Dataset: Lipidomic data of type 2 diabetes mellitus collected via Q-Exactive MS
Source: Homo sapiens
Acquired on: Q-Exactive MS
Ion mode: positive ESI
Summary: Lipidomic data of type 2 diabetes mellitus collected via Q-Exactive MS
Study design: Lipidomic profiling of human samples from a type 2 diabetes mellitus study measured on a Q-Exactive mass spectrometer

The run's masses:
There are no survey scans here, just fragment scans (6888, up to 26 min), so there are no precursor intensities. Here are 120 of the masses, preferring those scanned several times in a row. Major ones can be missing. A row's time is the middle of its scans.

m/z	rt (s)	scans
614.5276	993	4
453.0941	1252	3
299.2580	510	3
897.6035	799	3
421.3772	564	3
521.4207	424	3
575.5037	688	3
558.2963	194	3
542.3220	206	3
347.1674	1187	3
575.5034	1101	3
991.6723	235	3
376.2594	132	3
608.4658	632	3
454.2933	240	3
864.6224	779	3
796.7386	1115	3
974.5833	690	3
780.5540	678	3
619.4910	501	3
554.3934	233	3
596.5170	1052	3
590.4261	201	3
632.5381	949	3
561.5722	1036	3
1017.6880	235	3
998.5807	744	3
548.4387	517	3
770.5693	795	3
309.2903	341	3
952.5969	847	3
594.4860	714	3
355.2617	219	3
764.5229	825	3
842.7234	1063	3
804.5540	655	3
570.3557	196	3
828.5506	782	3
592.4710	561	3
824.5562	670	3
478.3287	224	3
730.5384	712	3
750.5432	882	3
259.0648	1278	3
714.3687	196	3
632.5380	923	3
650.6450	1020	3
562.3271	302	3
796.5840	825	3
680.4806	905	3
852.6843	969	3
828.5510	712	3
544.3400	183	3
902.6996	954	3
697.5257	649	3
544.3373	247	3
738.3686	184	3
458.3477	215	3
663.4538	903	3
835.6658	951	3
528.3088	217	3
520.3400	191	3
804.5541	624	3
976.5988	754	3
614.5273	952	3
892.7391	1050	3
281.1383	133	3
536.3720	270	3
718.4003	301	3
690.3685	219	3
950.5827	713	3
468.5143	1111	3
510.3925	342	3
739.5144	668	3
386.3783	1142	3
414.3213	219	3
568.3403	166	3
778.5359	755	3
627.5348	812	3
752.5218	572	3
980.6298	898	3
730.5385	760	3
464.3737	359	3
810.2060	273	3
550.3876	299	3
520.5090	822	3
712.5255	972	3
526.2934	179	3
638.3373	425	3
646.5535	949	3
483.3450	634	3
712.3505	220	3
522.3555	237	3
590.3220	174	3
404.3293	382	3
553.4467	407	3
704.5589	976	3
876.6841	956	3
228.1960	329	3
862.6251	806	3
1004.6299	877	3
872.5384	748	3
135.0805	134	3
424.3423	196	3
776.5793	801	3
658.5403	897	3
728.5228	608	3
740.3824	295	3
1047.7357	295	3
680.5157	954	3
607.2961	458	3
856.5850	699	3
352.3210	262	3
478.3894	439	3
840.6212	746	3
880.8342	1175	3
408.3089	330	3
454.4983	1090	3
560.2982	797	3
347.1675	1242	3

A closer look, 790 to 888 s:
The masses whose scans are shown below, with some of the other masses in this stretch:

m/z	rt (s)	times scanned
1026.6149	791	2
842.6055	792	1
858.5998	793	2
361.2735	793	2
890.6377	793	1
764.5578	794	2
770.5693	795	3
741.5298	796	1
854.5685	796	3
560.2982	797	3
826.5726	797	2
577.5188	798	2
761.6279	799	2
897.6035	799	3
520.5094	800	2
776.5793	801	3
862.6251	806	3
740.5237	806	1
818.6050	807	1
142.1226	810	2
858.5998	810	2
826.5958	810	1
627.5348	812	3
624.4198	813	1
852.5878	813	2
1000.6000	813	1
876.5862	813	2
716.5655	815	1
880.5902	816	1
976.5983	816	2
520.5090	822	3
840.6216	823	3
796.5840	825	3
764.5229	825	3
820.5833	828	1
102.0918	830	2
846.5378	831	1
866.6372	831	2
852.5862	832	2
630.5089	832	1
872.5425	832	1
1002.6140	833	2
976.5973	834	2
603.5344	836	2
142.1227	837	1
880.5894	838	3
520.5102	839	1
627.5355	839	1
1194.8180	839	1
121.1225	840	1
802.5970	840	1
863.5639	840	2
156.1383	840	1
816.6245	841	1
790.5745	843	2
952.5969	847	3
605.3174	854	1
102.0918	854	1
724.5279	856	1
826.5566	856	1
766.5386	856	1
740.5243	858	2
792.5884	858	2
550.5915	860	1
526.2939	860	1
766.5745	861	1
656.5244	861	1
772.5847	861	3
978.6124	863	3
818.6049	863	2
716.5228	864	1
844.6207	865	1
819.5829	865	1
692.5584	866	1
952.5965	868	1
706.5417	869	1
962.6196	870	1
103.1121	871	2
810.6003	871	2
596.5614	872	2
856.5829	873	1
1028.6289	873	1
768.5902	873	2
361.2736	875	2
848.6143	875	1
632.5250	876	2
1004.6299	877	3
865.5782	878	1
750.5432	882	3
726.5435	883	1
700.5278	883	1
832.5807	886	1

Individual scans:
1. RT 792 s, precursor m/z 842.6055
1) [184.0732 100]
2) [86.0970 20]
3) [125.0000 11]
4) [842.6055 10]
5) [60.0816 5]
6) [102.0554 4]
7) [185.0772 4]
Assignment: Tentative composition C48H86NNaO7P+. (p = 0.51).
Peaks: 60.0816 C3H10N+; 86.0970 C5H12N+; 102.0554 C4H8NO2+; 842.6055 C48H86NNaO7P+ precursor

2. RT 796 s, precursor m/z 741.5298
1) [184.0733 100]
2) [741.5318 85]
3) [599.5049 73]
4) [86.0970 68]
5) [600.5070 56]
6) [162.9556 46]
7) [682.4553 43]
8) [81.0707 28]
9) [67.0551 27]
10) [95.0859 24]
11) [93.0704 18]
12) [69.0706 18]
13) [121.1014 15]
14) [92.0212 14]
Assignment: By mass alone: 121.1014 C9H13+, 95.0859 C7H11+, 93.0704 C7H9+, 86.0970 C5H12N+, 81.0707 C6H9+, 69.0706 C5H9+.

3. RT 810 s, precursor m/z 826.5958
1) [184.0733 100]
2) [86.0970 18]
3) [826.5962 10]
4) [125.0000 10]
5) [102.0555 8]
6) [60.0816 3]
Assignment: C46H85NO9P+; most likely C46H84NO9P as [M+H]+. No structure assigned. (p = 0.87). Likely class: Glycerophospholipids.
Peaks: 86.0970 C5H12N+; 102.0555 C4H8NO2+; 125.0000 C2H6O4P+; 184.0733 C5H15NO4P+; 826.5962 C46H85NO9P+ precursor

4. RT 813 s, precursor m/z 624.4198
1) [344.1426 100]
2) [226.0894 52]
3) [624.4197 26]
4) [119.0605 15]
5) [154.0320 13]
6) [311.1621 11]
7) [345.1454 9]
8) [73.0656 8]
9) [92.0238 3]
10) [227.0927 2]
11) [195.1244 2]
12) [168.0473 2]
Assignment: By mass alone: 119.0605 C7H7N2+, 73.0656 C4H9O+.

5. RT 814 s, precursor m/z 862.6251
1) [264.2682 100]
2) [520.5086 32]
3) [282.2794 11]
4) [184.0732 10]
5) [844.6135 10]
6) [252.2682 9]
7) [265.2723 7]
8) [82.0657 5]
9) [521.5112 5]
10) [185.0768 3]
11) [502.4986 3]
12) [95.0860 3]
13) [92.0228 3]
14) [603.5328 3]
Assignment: Composition C46H88NO13+; not identified further. This scan alone may not settle the call.

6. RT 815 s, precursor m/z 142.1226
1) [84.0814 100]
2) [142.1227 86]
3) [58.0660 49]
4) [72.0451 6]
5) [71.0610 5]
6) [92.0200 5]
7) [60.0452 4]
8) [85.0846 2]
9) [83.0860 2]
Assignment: C8H16NO+; most likely C8H15NO as [M+H]+. No structure assigned. (p = 0.72).
Peaks: 58.0660 C3H8N+; 60.0452 C2H6NO+; 72.0451 C3H6NO+; 84.0814 C5H10N+; 142.1227 C8H16NO+ precursor

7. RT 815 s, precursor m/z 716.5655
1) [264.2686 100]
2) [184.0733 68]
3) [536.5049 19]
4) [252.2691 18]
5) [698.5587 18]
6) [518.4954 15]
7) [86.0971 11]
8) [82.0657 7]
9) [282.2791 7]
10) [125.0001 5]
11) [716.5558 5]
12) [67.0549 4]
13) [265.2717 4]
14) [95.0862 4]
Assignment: Mass differences fit H2O to 698.5587, C6H12O6 to 536.5049. By mass alone: 86.0971 C5H12N+, 82.0657 C5H8N+.

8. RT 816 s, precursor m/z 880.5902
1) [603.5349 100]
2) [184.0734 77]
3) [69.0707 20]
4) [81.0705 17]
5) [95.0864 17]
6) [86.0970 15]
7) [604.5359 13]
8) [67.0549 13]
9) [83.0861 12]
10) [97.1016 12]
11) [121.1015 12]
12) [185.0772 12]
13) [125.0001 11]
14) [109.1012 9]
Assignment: Composition C45H87NO13P+; not identified further. (p = 0.98). Likely class: Glycerophospholipids.
Peaks: 67.0549 C5H7+; 69.0707 C5H9+; 81.0705 C6H9+; 83.0861 C6H11+; 95.0864 C7H11+; 97.1016 C7H13+; 109.1012 C8H13+; 121.1015 C9H13+; 125.0001 C2H6O4P+; 184.0734 C5H15NO4P+

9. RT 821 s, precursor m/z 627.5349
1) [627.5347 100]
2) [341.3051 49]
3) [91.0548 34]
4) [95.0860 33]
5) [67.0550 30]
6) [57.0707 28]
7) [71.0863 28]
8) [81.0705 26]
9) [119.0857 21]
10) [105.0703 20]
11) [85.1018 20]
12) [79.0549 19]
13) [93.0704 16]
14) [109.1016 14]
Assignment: Tentative composition C41H71O4+. (p = 0.51).
Peaks: 57.0707 C4H9+; 67.0550 C5H7+; 71.0863 C5H11+; 79.0549 C6H7+; 81.0705 C6H9+; 85.1018 C6H13+; 91.0548 C7H7+; 93.0704 C7H9+; 95.0860 C7H11+; 105.0703 C8H9+; 109.1016 C8H13+; 119.0857 C9H11+; 627.5347 C41H71O4+ precursor

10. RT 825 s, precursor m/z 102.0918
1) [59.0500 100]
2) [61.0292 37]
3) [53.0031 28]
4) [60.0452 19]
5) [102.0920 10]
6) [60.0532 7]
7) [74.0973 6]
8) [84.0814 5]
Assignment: Tentative composition C5H12NO+. (p = 0.90).
Peaks: 59.0500 C3H7O+; 60.0452 C2H6NO+; 74.0973 C4H12N+; 84.0814 C5H10N+; 102.0920 C5H12NO+ precursor

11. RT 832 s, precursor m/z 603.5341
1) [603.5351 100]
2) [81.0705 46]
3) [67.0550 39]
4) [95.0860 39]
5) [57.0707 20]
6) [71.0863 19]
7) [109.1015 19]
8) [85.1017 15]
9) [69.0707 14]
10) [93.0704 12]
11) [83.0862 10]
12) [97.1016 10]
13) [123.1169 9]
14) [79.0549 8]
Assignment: Tentative composition C39H71O4+.
Peaks: 57.0707 C4H9+; 67.0550 C5H7+; 69.0707 C5H9+; 71.0863 C5H11+; 79.0549 C6H7+; 81.0705 C6H9+; 83.0862 C6H11+; 85.1017 C6H13+; 93.0704 C7H9+; 95.0860 C7H11+; 97.1016 C7H13+; 109.1015 C8H13+; 123.1169 C9H15+; 603.5351 C39H71O4+ precursor

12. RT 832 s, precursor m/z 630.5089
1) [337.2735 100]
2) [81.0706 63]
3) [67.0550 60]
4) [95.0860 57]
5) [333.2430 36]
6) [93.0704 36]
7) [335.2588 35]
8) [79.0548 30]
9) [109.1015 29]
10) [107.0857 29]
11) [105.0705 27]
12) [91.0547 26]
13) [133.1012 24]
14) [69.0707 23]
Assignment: Composition C39H68NO5+; not identified further. (p = 1.00). Likely class: Glycerolipids.
Peaks: 67.0550 C5H7+; 69.0707 C5H9+; 79.0548 C6H7+; 81.0706 C6H9+; 91.0547 C7H7+; 93.0704 C7H9+; 95.0860 C7H11+; 105.0705 C8H9+; 107.0857 C8H11+; 109.1015 C8H13+; 133.1012 C10H13+; 333.2430 C21H33O3+; 335.2588 C21H35O3+

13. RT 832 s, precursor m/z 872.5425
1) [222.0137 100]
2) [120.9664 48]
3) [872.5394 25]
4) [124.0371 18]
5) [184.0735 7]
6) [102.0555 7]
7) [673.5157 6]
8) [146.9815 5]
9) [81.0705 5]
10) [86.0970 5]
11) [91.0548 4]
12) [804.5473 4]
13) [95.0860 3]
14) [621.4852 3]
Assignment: Tentative composition C47H80NNaO10P+. Another ion of the same compound would help confirm this. (p = 0.68).
Peaks: 81.0705 C6H9+; 86.0970 C5H12N+; 91.0548 C7H7+; 102.0555 C4H8NO2+; 124.0371 C4H7NNaO2+; 146.9815 C2H5NaO4P+; 222.0137 C4H10NNaO6P+; 872.5394 C47H80NNaO10P+ precursor

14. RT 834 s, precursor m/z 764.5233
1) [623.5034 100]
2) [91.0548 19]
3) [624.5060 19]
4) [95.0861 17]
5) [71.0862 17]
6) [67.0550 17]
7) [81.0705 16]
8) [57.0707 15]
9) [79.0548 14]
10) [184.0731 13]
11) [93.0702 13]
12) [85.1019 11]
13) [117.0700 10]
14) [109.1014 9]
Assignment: Composition C43H75NO8P+; not identified further. (p = 1.00). Likely class: Glycerophospholipids.
Peaks: 57.0707 C4H9+; 67.0550 C5H7+; 71.0862 C5H11+; 79.0548 C6H7+; 81.0705 C6H9+; 85.1019 C6H13+; 91.0548 C7H7+; 93.0702 C7H9+; 95.0861 C7H11+; 109.1014 C8H13+; 117.0700 C9H9+; 184.0731 C5H15NO4P+

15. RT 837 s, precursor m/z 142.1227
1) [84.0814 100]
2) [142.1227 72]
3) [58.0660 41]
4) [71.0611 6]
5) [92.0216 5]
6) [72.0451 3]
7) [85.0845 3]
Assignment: C8H16NO+; most likely C8H15NO as [M+H]+. No structure assigned. (p = 0.72).
Peaks: 58.0660 C3H8N+; 84.0814 C5H10N+; 142.1227 C8H16NO+ precursor

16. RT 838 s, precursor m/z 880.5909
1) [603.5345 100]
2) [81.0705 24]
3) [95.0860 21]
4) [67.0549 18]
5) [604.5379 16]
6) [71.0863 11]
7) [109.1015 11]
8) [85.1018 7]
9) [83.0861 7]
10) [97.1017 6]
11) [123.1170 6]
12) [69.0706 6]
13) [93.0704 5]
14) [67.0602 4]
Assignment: Fragments are those of a phosphatidylinositol. Mass fits PI 36:2, C45H83O13P, as [M+NH4]+.
Peaks: 67.0549 C5H7+; 69.0706 C5H9+; 71.0863 C5H11+; 81.0705 C6H9+; 83.0861 C6H11+; 85.1018 C6H13+; 93.0704 C7H9+; 95.0860 C7H11+; 97.1017 C7H13+; 109.1015 C8H13+; 123.1170 C9H15+

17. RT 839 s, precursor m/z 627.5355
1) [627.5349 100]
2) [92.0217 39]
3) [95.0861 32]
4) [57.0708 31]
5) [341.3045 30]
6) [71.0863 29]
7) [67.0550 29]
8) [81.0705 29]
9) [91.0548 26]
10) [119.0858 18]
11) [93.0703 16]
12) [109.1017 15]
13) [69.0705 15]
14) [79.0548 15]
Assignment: Tentative composition C41H71O4+. (p = 0.59).
Peaks: 57.0708 C4H9+; 67.0550 C5H7+; 69.0705 C5H9+; 71.0863 C5H11+; 79.0548 C6H7+; 81.0705 C6H9+; 91.0548 C7H7+; 93.0703 C7H9+; 95.0861 C7H11+; 109.1017 C8H13+; 119.0858 C9H11+; 627.5349 C41H71O4+ precursor

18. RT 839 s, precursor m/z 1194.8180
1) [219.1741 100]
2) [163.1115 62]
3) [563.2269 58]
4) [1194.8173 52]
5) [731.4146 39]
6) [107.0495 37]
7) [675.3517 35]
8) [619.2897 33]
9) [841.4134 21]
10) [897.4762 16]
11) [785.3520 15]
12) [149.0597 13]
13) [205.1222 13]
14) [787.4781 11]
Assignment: By mass alone: 107.0495 C7H7O+.

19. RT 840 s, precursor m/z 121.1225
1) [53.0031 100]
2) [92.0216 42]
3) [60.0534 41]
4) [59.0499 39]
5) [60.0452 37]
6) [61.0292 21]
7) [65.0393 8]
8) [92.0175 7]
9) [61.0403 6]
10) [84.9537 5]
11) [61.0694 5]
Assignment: Unknown.

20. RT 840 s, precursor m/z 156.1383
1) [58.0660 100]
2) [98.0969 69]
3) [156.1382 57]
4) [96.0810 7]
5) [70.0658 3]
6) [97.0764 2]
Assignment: Tentatively Triacetonamine, CC1(C)CC(=O)CC(C)(C)N1 (C9H17NO, [M+H]+). (p = 0.66).
Peaks: 58.0660 C3H8N+; 96.0810 C6H10N+; 98.0969 C6H12N+; 156.1382 C9H18NO+ precursor
Structure candidates for C9H17NO [M+H]+, most likely first: 0.66 Triacetonamine, CC1(C)CC(=O)CC(C)(C)N1; 0.34 not listed

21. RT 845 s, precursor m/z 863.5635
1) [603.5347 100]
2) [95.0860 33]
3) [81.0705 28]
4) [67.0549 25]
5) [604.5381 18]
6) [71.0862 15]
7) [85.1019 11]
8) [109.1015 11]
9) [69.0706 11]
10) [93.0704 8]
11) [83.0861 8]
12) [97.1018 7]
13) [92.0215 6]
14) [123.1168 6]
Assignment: Elutes with scan 16, and together they fit one molecule, C45H83O13P, as [M+NH4]+ there and [M+H]+ here. That would make the ion C45H84O13P+.
Peaks: 67.0549 C5H7+; 69.0706 C5H9+; 71.0862 C5H11+; 81.0705 C6H9+; 83.0861 C6H11+; 85.1019 C6H13+; 93.0704 C7H9+; 95.0860 C7H11+; 97.1018 C7H13+; 109.1015 C8H13+; 123.1168 C9H15+

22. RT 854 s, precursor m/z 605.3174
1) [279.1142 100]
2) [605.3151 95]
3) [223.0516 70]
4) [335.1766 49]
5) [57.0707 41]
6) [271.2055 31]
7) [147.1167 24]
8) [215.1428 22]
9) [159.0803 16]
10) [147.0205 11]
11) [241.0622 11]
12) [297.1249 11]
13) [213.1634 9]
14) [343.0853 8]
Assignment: [M+H]+ of C33H50O6P2, probably Bis (2,4-di-tert-butylphenyl) pentaerythritol diphosphite, CC(C)(C)c1ccc(OP2OCC3(CO2)COP(Oc2ccc(C(C)(C)C)cc2C(C)(C)C)OC3)c(C(C)(C)C)c1.

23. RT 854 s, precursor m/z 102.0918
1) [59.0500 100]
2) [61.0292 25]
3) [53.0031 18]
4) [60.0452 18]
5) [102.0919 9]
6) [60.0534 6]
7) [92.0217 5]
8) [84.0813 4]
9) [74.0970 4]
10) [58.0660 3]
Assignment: Tentative composition C5H12NO+. (p = 0.90).
Peaks: 59.0500 C3H7O+; 60.0452 C2H6NO+; 74.0970 C4H12N+; 84.0813 C5H10N+; 102.0919 C5H12NO+ precursor

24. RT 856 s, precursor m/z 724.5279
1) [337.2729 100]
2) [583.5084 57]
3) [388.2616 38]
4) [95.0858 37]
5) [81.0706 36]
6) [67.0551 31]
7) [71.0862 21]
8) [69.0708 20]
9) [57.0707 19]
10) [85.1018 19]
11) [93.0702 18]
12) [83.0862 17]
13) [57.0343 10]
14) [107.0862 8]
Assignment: Composition C41H75NO7P+; not identified further. (p = 0.98). Likely class: Glycerophospholipids.
Peaks: 57.0343 C3H5O+; 57.0707 C4H9+; 67.0551 C5H7+; 69.0708 C5H9+; 71.0862 C5H11+; 81.0706 C6H9+; 83.0862 C6H11+; 85.1018 C6H13+; 93.0702 C7H9+; 95.0858 C7H11+; 107.0862 C8H11+; 388.2616 C20H39NO4P+

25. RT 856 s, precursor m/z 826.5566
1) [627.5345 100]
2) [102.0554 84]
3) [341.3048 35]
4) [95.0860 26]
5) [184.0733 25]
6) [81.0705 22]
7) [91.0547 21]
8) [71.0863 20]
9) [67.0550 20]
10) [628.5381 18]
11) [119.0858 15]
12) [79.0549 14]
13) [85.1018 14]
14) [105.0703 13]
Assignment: Composition C45H81NO10P+; not identified further. (p = 0.92). Likely class: Glycerophospholipids.
Peaks: 67.0550 C5H7+; 71.0863 C5H11+; 79.0549 C6H7+; 81.0705 C6H9+; 85.1018 C6H13+; 91.0547 C7H7+; 95.0860 C7H11+; 102.0554 C4H8NO2+; 105.0703 C8H9+; 119.0858 C9H11+; 184.0733 C5H15NO4P+

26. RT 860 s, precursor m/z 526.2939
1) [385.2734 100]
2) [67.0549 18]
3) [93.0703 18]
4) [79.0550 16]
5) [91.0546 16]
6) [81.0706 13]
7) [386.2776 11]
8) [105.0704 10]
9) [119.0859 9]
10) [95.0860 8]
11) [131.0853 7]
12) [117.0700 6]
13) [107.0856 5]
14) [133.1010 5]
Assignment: Lipid: LPE 22:6 (C27H44NO7P, [M+H]+).
Peaks: 67.0549 C5H7+; 79.0550 C6H7+; 81.0706 C6H9+; 91.0546 C7H7+; 93.0703 C7H9+; 95.0860 C7H11+; 105.0704 C8H9+; 107.0856 C8H11+; 117.0700 C9H9+; 119.0859 C9H11+; 131.0853 C10H11+; 133.1010 C10H13+

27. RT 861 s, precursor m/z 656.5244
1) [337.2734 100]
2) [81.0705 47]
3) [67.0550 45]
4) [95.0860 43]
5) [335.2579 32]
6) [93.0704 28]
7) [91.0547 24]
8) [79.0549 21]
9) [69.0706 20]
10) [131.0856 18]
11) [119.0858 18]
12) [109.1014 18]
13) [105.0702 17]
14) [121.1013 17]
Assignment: Composition C41H70NO5+; not identified further. (p = 0.96).
Peaks: 67.0550 C5H7+; 69.0706 C5H9+; 79.0549 C6H7+; 81.0705 C6H9+; 91.0547 C7H7+; 93.0704 C7H9+; 95.0860 C7H11+; 105.0702 C8H9+; 109.1014 C8H13+; 119.0858 C9H11+; 121.1013 C9H13+; 131.0856 C10H11+

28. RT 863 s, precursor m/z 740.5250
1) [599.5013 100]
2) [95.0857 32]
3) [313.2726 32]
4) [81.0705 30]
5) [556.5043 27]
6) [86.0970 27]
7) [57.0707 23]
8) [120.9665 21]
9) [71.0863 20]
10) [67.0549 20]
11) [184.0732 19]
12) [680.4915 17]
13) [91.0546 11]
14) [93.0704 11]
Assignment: Composition C41H75NO8P+; not identified further. (p = 1.00). Likely class: Glycerophospholipids.
Peaks: 57.0707 C4H9+; 67.0549 C5H7+; 71.0863 C5H11+; 81.0705 C6H9+; 86.0970 C5H12N+; 91.0546 C7H7+; 93.0704 C7H9+; 95.0857 C7H11+; 184.0732 C5H15NO4P+

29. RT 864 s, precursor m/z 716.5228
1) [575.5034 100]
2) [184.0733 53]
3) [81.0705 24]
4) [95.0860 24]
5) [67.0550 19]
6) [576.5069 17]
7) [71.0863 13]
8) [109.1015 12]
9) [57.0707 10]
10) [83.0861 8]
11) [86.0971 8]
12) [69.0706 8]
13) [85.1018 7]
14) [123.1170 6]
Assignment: Composition C39H75NO8P+; not identified further. (p = 1.00). Likely class: Glycerophospholipids.
Peaks: 57.0707 C4H9+; 67.0550 C5H7+; 69.0706 C5H9+; 71.0863 C5H11+; 81.0705 C6H9+; 83.0861 C6H11+; 85.1018 C6H13+; 86.0971 C5H12N+; 95.0860 C7H11+; 109.1015 C8H13+; 123.1170 C9H15+; 184.0733 C5H15NO4P+

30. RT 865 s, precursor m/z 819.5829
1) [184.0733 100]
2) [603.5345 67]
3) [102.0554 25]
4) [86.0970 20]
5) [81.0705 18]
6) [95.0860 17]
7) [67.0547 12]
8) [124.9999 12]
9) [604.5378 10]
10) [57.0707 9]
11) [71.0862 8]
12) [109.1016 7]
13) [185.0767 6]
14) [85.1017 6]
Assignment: By mass alone: 109.1016 C8H13+, 102.0554 C4H8NO2+, 95.0860 C7H11+, 86.0970 C5H12N+, 85.1017 C6H13+, 81.0705 C6H9+, 71.0862 C5H11+, 67.0547 C5H7+.

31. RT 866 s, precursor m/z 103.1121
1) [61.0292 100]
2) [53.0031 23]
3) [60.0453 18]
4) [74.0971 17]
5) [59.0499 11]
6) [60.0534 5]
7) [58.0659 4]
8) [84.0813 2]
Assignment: By mass alone: 74.0971 C4H12N+, 59.0499 C3H7O+.

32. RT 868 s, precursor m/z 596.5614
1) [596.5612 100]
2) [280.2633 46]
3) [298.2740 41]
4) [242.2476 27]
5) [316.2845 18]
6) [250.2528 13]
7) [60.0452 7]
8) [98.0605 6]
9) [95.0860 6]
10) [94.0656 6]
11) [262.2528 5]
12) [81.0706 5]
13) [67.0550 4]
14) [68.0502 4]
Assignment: Tentative composition C37H74NO4+.

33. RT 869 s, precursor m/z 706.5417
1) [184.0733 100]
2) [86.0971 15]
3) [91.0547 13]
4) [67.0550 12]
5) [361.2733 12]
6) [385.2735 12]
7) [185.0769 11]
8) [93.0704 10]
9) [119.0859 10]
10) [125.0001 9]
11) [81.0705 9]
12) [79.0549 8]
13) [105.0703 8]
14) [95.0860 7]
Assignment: By mass alone: 119.0859 C9H11+, 105.0703 C8H9+, 95.0860 C7H11+, 93.0704 C7H9+, 91.0547 C7H7+, 86.0971 C5H12N+, 81.0705 C6H9+, 79.0549 C6H7+, 67.0550 C5H7+.

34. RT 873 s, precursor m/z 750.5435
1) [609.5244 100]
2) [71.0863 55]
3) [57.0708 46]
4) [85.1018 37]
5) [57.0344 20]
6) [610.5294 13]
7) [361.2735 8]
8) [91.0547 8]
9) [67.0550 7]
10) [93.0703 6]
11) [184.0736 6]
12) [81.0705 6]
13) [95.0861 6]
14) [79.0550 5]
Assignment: Composition C43H77NO7P+; not identified further. (p = 0.96). Likely class: Glycerophospholipids.
Peaks: 57.0344 C3H5O+; 57.0708 C4H9+; 67.0550 C5H7+; 71.0863 C5H11+; 79.0550 C6H7+; 81.0705 C6H9+; 85.1018 C6H13+; 91.0547 C7H7+; 93.0703 C7H9+; 95.0861 C7H11+; 184.0736 C5H15NO4P+

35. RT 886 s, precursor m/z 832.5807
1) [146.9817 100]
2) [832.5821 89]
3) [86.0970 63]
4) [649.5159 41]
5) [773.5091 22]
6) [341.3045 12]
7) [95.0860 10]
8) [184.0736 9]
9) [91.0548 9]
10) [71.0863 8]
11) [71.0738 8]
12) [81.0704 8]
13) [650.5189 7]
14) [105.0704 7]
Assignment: C46H84NNaO8P+; most likely C46H84NO8P as [M+Na]+. No structure assigned. (p = 0.85).
Peaks: 71.0863 C5H11+; 81.0704 C6H9+; 86.0970 C5H12N+; 91.0548 C7H7+; 95.0860 C7H11+; 105.0704 C8H9+; 146.9817 C2H5NaO4P+; 832.5821 C46H84NNaO8P+ precursor

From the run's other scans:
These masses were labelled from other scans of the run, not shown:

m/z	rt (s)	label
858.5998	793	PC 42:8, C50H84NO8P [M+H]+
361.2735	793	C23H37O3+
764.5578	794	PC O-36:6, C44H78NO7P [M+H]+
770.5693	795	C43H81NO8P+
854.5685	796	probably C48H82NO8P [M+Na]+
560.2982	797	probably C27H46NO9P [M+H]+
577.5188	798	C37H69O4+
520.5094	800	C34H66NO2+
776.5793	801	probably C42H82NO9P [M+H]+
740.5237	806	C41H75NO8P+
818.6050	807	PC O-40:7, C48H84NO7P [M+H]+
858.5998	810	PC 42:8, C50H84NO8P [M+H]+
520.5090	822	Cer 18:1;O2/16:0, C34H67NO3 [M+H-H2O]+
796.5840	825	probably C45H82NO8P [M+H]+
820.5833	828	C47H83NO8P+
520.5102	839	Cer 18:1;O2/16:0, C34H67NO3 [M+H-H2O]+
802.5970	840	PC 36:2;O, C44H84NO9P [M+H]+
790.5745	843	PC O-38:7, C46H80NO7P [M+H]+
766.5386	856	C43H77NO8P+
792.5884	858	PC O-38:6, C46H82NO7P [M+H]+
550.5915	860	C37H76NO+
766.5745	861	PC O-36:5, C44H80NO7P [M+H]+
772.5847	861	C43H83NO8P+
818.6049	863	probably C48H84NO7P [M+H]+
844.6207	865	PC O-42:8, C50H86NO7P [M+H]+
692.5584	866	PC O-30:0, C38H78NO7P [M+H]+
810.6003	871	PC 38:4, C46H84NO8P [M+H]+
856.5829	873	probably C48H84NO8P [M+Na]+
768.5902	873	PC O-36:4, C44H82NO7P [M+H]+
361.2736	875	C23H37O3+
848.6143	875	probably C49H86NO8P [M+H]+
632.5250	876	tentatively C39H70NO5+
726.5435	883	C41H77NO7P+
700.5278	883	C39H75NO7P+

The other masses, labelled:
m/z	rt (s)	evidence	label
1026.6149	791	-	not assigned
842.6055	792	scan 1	tentatively C48H86NNaO7P+
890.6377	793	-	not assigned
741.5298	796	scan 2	not assigned
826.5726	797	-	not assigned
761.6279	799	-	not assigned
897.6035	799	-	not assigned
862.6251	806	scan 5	probably C46H88NO13+
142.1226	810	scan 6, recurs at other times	probably C8H15NO [M+H]+ (perhaps background, or a peak's tail)
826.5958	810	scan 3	probably C46H84NO9P [M+H]+
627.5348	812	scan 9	tentatively C41H71O4+
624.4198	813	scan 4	not assigned
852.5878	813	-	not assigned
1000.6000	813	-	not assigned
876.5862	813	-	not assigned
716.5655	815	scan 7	not assigned
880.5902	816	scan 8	C45H87NO13P+
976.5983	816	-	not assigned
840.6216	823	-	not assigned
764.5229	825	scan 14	C43H75NO8P+
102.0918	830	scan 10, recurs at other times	tentatively C5H12NO+ (perhaps background, or a peak's tail)
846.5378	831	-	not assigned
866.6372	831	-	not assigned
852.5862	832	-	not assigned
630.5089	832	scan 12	C39H68NO5+
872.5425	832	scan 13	tentatively C47H80NNaO10P+
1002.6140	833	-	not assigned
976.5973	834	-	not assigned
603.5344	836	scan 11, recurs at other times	tentatively C39H71O4+ (perhaps background, or a peak's tail)
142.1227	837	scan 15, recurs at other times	probably C8H15NO [M+H]+ (perhaps background, or a peak's tail)
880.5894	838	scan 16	PI 36:2, C45H83O13P [M+NH4]+
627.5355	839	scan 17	tentatively C41H71O4+
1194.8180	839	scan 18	not assigned
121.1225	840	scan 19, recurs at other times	not assigned (perhaps background, or a peak's tail)
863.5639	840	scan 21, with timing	probably [M+H]+ of the molecule that gives 880.5894 (PI 36:2)
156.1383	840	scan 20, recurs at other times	tentatively Triacetonamine, C9H17NO [M+H]+, usually a lab contaminant (perhaps background, or a peak's tail)
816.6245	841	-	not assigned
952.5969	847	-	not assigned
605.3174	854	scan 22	likely Bis (2,4-di-tert-butylphenyl) pentaerythritol diphosphite, C33H50O6P2 [M+H]+, usually a lab contaminant
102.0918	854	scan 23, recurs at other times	tentatively C5H12NO+ (perhaps background, or a peak's tail)
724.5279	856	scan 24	C41H75NO7P+
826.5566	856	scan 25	C45H81NO10P+
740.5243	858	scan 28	C41H75NO8P+
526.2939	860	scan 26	LPE 22:6, C27H44NO7P [M+H]+
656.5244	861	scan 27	C41H70NO5+
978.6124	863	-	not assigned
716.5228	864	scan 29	C39H75NO8P+
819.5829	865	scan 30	not assigned
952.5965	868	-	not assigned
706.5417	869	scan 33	not assigned
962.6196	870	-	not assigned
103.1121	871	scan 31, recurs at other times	not assigned (perhaps background, or a peak's tail)
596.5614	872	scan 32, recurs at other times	tentatively C37H74NO4+ (perhaps background, or a peak's tail)
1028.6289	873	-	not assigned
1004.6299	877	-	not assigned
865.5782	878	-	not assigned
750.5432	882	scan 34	C43H77NO7P+
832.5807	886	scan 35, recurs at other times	probably C46H84NO8P [M+Na]+ (perhaps background, or a peak's tail)

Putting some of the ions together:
- At 838 s, 2 masses probably come from one molecule, PI 36:2 (C45H83O13P): 880.5894 [M+NH4]+ and 863.5639 [M+H]+.